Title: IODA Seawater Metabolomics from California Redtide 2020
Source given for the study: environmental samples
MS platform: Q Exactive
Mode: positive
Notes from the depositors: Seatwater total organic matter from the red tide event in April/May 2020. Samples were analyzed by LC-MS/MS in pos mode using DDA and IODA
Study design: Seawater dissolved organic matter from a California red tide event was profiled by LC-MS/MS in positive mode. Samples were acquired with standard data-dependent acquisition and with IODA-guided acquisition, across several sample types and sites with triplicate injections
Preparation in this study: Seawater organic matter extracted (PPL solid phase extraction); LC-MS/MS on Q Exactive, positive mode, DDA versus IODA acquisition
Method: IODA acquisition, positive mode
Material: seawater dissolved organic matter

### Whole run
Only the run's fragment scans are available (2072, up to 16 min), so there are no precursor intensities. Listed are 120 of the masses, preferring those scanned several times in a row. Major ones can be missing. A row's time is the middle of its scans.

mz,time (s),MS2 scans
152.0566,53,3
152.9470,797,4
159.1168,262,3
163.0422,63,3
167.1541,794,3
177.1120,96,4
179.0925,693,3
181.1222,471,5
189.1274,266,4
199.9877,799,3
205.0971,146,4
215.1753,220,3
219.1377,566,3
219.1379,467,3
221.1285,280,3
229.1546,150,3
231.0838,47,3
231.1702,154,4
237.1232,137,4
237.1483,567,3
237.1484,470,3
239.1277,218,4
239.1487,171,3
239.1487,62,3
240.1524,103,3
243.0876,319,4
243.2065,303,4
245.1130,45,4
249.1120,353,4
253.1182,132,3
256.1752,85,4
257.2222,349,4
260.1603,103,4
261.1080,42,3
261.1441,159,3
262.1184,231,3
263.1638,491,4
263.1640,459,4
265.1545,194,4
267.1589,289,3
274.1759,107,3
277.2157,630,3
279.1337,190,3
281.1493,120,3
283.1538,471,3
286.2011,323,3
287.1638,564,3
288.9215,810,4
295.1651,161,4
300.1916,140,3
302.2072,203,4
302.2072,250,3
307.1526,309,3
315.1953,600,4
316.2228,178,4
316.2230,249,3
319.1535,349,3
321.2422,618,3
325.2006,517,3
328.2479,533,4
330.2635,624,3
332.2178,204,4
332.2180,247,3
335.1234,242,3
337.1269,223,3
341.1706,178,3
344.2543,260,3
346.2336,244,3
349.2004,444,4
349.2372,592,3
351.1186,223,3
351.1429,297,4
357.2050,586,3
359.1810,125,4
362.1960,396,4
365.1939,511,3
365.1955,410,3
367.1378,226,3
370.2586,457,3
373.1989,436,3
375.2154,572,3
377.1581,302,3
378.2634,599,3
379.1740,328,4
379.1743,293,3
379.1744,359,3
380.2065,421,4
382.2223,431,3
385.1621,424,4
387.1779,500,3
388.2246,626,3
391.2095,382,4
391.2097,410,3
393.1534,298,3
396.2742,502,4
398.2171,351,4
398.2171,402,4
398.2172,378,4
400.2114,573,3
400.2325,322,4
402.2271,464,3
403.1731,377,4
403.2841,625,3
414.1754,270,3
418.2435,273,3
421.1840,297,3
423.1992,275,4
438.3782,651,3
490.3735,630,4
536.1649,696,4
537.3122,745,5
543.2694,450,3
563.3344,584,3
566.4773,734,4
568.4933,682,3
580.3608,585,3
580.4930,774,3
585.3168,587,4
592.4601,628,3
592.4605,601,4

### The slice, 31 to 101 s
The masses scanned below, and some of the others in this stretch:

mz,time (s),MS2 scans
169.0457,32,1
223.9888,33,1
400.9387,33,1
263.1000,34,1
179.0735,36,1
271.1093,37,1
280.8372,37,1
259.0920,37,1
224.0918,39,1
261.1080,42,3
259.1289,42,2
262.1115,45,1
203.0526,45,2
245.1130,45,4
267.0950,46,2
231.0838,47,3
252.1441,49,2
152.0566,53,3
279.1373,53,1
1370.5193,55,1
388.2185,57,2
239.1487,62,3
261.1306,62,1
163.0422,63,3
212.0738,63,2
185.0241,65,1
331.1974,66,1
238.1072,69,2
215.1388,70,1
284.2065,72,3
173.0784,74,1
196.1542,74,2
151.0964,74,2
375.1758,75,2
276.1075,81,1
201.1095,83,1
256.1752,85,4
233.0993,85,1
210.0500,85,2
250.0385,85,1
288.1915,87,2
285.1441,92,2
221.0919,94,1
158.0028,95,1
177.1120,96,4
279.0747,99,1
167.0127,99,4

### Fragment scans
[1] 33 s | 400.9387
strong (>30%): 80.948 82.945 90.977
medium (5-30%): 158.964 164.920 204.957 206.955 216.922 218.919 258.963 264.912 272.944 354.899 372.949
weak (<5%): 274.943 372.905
Likely inorganic or metal-containing ion.

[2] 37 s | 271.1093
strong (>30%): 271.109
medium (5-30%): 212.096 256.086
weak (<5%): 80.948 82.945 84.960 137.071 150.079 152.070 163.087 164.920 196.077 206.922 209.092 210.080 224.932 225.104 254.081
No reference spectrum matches. Formula candidates: C13H20O4P+ 0.11. Mass differences fit CH2O2 to 225.104. Small ions: 137.071 C7H9N2O+.

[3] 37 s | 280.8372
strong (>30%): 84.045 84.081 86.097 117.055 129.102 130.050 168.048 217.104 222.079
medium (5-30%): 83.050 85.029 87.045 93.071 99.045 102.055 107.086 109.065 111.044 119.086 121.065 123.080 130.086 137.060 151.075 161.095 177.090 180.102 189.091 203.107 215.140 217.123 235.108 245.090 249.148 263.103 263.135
Likely inorganic or metal-containing ion. A better scan would help confirm this.

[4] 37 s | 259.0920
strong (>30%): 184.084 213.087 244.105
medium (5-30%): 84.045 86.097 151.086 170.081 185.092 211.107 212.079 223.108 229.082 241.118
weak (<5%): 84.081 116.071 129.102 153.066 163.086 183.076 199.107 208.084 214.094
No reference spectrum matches. Formula: undetermined. Mass differences fit CH2O2 to 213.087, C2H2O3 to 185.092. Small ions: 151.086 C8H11N2O+, 86.097 C5H12N+, 84.045 C4H6NO+.

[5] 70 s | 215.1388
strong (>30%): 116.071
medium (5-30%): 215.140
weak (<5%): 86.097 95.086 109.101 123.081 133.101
Best ion formula, uncertain: C10H19N2O3+.
Assigned peaks: 215.140: precursor; 116.071: C5H10NO2+ (loss of C5H9NO); 109.101: C8H13+ (loss of C2H6N2O3); 86.097: C5H12N+ (loss of C5H7NO3)

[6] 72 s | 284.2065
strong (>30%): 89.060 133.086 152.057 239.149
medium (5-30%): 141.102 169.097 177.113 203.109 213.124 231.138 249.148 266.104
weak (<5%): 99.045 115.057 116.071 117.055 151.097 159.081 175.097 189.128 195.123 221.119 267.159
Best ion formula, uncertain: C12H30NO6+.
Assigned peaks: 239.149: C10H23O6+ (loss of C2H7N); 151.097: C6H15O4+ (loss of C6H15NO2); 117.055: C5H9O3+; 89.060: C4H9O2+
Structure candidates for C12H26O6 [M+NH4]+, most likely first: 3,6,9,12,15-Pentaoxaheptadecan-1-ol, CCOCCOCCOCCOCCOCCO (0.26); not listed (0.74)

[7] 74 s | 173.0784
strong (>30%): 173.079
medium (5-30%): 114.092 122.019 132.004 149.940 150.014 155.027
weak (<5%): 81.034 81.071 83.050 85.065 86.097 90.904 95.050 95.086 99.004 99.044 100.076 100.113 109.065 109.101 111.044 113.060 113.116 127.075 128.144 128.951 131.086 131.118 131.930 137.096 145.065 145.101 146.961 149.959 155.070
Ion formula C6H14NaO4+; adduct and structure open. Another ion of the same compound would help confirm this.

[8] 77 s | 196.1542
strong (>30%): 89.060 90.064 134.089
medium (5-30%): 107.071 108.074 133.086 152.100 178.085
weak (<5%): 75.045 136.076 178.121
Best ion formula, uncertain: C8H22NO4+. Some main peaks are unassigned, so the spectrum may be mixed.

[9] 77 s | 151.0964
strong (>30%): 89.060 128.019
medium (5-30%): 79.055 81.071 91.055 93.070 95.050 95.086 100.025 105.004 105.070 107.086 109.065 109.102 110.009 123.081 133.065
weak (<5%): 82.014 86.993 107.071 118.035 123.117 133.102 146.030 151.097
Likely Triethylene glycol, OCCOCCOCCO (C6H14O4, [M+H]+). Some main peaks are unassigned, so the spectrum may be mixed.

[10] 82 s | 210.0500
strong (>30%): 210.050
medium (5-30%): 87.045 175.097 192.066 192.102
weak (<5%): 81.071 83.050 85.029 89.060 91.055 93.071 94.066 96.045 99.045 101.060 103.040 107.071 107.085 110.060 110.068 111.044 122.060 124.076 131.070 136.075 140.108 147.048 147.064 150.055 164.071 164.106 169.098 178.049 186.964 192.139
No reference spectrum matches. Formula: undetermined. Small ions: 110.060 C6H8NO+, 96.045 C5H6NO+, 89.060 C4H9O2+, 87.045 C4H7O2+, 85.029 C4H5O2+, 83.050 C5H7O+.

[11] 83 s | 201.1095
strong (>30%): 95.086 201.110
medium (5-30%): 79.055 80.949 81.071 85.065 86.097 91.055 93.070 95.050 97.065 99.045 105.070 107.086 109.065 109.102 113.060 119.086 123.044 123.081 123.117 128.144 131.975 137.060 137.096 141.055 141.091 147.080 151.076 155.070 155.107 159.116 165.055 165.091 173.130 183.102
Best ion formula, uncertain: C6H13N6O2+. This spectrum alone may not be enough to confirm it.

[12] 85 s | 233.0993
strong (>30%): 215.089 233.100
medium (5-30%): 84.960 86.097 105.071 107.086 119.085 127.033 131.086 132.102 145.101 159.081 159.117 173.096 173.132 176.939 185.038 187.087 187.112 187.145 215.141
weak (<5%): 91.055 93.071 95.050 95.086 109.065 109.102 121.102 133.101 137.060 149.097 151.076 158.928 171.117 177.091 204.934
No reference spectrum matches. Formula: undetermined. Mass differences fit H2O to 215.089. Small ions: 159.117 C12H15+, 119.085 C9H11+, 107.086 C8H11+, 105.071 C8H9+.

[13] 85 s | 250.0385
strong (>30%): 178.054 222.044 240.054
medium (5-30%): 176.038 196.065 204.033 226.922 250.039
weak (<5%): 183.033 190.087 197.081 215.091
Probably not a sample metabolite as such: calcium adduct ion, CaC10H12NO4+.

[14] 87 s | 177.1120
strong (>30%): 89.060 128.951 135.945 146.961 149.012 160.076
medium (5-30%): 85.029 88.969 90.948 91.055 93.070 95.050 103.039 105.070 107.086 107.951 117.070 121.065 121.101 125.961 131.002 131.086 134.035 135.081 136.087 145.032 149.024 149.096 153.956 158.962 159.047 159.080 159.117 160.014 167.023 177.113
Ion formula C8H17O4+; adduct and structure open. Some main peaks are unassigned, so the spectrum may be mixed.

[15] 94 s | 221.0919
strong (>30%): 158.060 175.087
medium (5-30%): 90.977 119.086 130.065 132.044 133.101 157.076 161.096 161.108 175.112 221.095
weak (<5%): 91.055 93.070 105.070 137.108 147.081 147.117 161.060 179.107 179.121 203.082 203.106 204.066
Tentatively Oxindolylalanine, NC(CC1C(=O)Nc2ccccc21)C(=O)O (C11H12N2O3, [M+H]+).
Assigned peaks: 221.095: precursor; 175.087: C10H11N2O+ (loss of CH2O2); 158.060: C10H8NO+ (loss of CH5NO2); 157.076: C10H9N2+ (loss of CH2O2 + H2O); 147.081: C10H11O+ (loss of CH2N2O2); 132.044: C8H6NO+ (loss of C3H7NO2); 130.065: C9H8N+ (loss of C2H5NO3); 119.086: C9H11+ (loss of C2H2N2O3)
Structure candidates for C11H12N2O3 [M+H]+, most likely first: Oxindolylalanine, NC(CC1C(=O)Nc2ccccc21)C(=O)O (0.58); O=C(O)C1CC2c3ccccc3NOC2N1 (0.04); 2-(3-amino-2-oxo-3,4-dihydro-1H-quinolin-4-yl)acetic acid, NC1C(=O)Nc2ccccc2C1CC(=O)O (0.04); O=C(O)C1CC2(O)c3ccccc3NC2N1 (0.03); not listed (0.31)

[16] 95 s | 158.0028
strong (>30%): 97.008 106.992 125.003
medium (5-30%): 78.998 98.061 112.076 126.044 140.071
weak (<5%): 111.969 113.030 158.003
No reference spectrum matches. Formula: undetermined.

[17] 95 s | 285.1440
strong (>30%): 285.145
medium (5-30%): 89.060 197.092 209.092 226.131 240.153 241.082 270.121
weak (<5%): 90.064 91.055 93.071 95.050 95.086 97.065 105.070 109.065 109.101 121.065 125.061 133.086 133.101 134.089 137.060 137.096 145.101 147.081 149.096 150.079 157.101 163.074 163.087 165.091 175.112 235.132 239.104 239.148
Likely Palythene, CC=CNC1=C(OC)C(=NCC(=O)O)CC(O)(CO)C1 (C13H20N2O5, [M+H]+). Likely class: Carboxylic acids and derivatives.
Assigned peaks: 285.145: precursor; 270.121: C12H18N2O5+•; 241.082: C10H13N2O5+ (loss of C3H8); 226.131: C11H18N2O3+•; 209.092: C10H13N2O3+ (loss of C3H8O2); 197.092: C9H13N2O3+ (loss of C4H8O2); 175.112: C12H15O+ (loss of CH6N2O4); 165.091: C10H13O2+ (loss of C3H8N2O3); 163.087: C9H11N2O+ (loss of C4H10O4); 157.101: C12H13+; 149.096: C10H13O+ (loss of C3H8N2O4); 147.081: C10H11O+ (loss of C3H10N2O4); 137.096: C9H13O+ (loss of C4H8N2O4); 137.060: C8H9O2+ (loss of C5H12N2O3); 125.061: C7H9O2+ (loss of C6H12N2O3); 121.065: C8H9O+ (loss of C5H12N2O4); 109.101: C8H13+ (loss of C5H8N2O5); 109.065: C7H9O+ (loss of C6H12N2O4); 105.070: C8H9+ (loss of C5H12N2O5); 97.065: C6H9O+ (loss of C7H12N2O4); 95.086: C7H11+ (loss of C6H10N2O5); 95.050: C6H7O+ (loss of C7H14N2O4); 93.071: C7H9+ (loss of C6H12N2O5); 91.055: C7H7+ (loss of C6H14N2O5); 89.060: C4H9O2+ (loss of C9H12N2O3)
Structure candidates for C13H20N2O5 [M+H]+, most likely first: Palythene, CC=CNC1=C(OC)C(=NCC(=O)O)CC(O)(CO)C1 (0.73); not listed (0.27)

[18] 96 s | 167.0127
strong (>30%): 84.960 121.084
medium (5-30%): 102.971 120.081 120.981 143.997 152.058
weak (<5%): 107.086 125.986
Likely inorganic or metal-containing ion. A better scan would help confirm this.

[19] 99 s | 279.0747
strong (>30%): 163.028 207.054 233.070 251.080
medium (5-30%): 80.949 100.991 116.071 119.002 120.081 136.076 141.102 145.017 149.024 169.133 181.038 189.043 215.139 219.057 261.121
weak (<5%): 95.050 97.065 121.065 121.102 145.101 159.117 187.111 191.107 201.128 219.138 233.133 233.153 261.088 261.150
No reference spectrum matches. Formula: undetermined. Mass differences fit CO to 251.080, CH2O2 to 233.070. Small ions: 141.102 C7H13N2O+, 136.076 C8H10NO+, 120.081 C8H10N+, 116.071 C5H10NO2+.

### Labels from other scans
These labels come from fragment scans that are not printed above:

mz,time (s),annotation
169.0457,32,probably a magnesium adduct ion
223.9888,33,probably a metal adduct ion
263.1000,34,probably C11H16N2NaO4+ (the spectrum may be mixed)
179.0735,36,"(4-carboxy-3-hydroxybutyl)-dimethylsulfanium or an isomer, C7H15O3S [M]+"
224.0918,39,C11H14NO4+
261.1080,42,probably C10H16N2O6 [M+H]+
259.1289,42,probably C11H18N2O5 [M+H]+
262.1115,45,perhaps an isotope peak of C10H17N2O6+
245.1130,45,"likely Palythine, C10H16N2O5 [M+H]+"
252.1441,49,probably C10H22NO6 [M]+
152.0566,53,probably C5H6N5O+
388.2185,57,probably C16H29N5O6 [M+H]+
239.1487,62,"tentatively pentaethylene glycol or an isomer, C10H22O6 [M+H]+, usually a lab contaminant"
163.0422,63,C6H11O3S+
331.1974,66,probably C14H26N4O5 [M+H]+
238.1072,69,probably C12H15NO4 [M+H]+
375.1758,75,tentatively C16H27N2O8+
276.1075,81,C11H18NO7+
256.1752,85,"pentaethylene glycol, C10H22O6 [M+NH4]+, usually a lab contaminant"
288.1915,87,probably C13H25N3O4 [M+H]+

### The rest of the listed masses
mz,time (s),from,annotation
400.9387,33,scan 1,probably an inorganic or metal-containing ion
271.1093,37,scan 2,no label
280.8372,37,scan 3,probably an inorganic or metal-containing ion
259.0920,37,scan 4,no label
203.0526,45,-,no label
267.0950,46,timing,probably [M+Na]+ of the molecule that gives 245.1130 (likely Palythine)
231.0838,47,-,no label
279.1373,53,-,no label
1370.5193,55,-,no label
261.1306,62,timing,"probably [M+Na]+ of the molecule that gives 239.1487 (tentatively pentaethylene glycol or an isomer), usually a lab contaminant"
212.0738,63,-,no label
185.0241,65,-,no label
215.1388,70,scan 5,tentatively C10H19N2O3+
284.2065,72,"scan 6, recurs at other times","tentatively C12H30NO6+ (perhaps background, or a peak's tail)"
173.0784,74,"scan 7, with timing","probably [M+Na]+ of the molecule that gives 151.0964 (likely Triethylene glycol), usually a lab contaminant"
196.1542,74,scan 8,tentatively C8H22NO4+ (the spectrum may be mixed)
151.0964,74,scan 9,"likely Triethylene glycol, C6H14O4 [M+H]+ (the spectrum may be mixed), usually a lab contaminant"
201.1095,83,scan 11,tentatively C6H13N6O2+
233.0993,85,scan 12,no label
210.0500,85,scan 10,no label
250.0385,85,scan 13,probably a calcium adduct ion
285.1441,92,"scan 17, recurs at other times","likely Palythene, C13H20N2O5 [M+H]+ (perhaps background, or a peak's tail)"
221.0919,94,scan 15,"tentatively Oxindolylalanine, C11H12N2O3 [M+H]+"
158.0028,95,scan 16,no label
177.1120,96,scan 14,probably C8H17O4+ (the spectrum may be mixed)
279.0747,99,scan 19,no label
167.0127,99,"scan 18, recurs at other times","probably an inorganic or metal-containing ion (perhaps background, or a peak's tail)"

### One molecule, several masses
- At 45 s, 2 masses probably come from one molecule, likely Palythine (C10H16N2O5): 245.1130 [M+H]+ and 267.0950 [M+Na]+.
- At 62 s, 2 masses probably come from one molecule, tentatively pentaethylene glycol or an isomer (C10H22O6), usually a lab contaminant: 239.1487 [M+H]+ and 261.1306 [M+Na]+.
- At 74 s, 2 masses probably come from one molecule, likely Triethylene glycol (C6H14O4), usually a lab contaminant: 151.0964 [M+H]+ and 173.0784 [M+Na]+.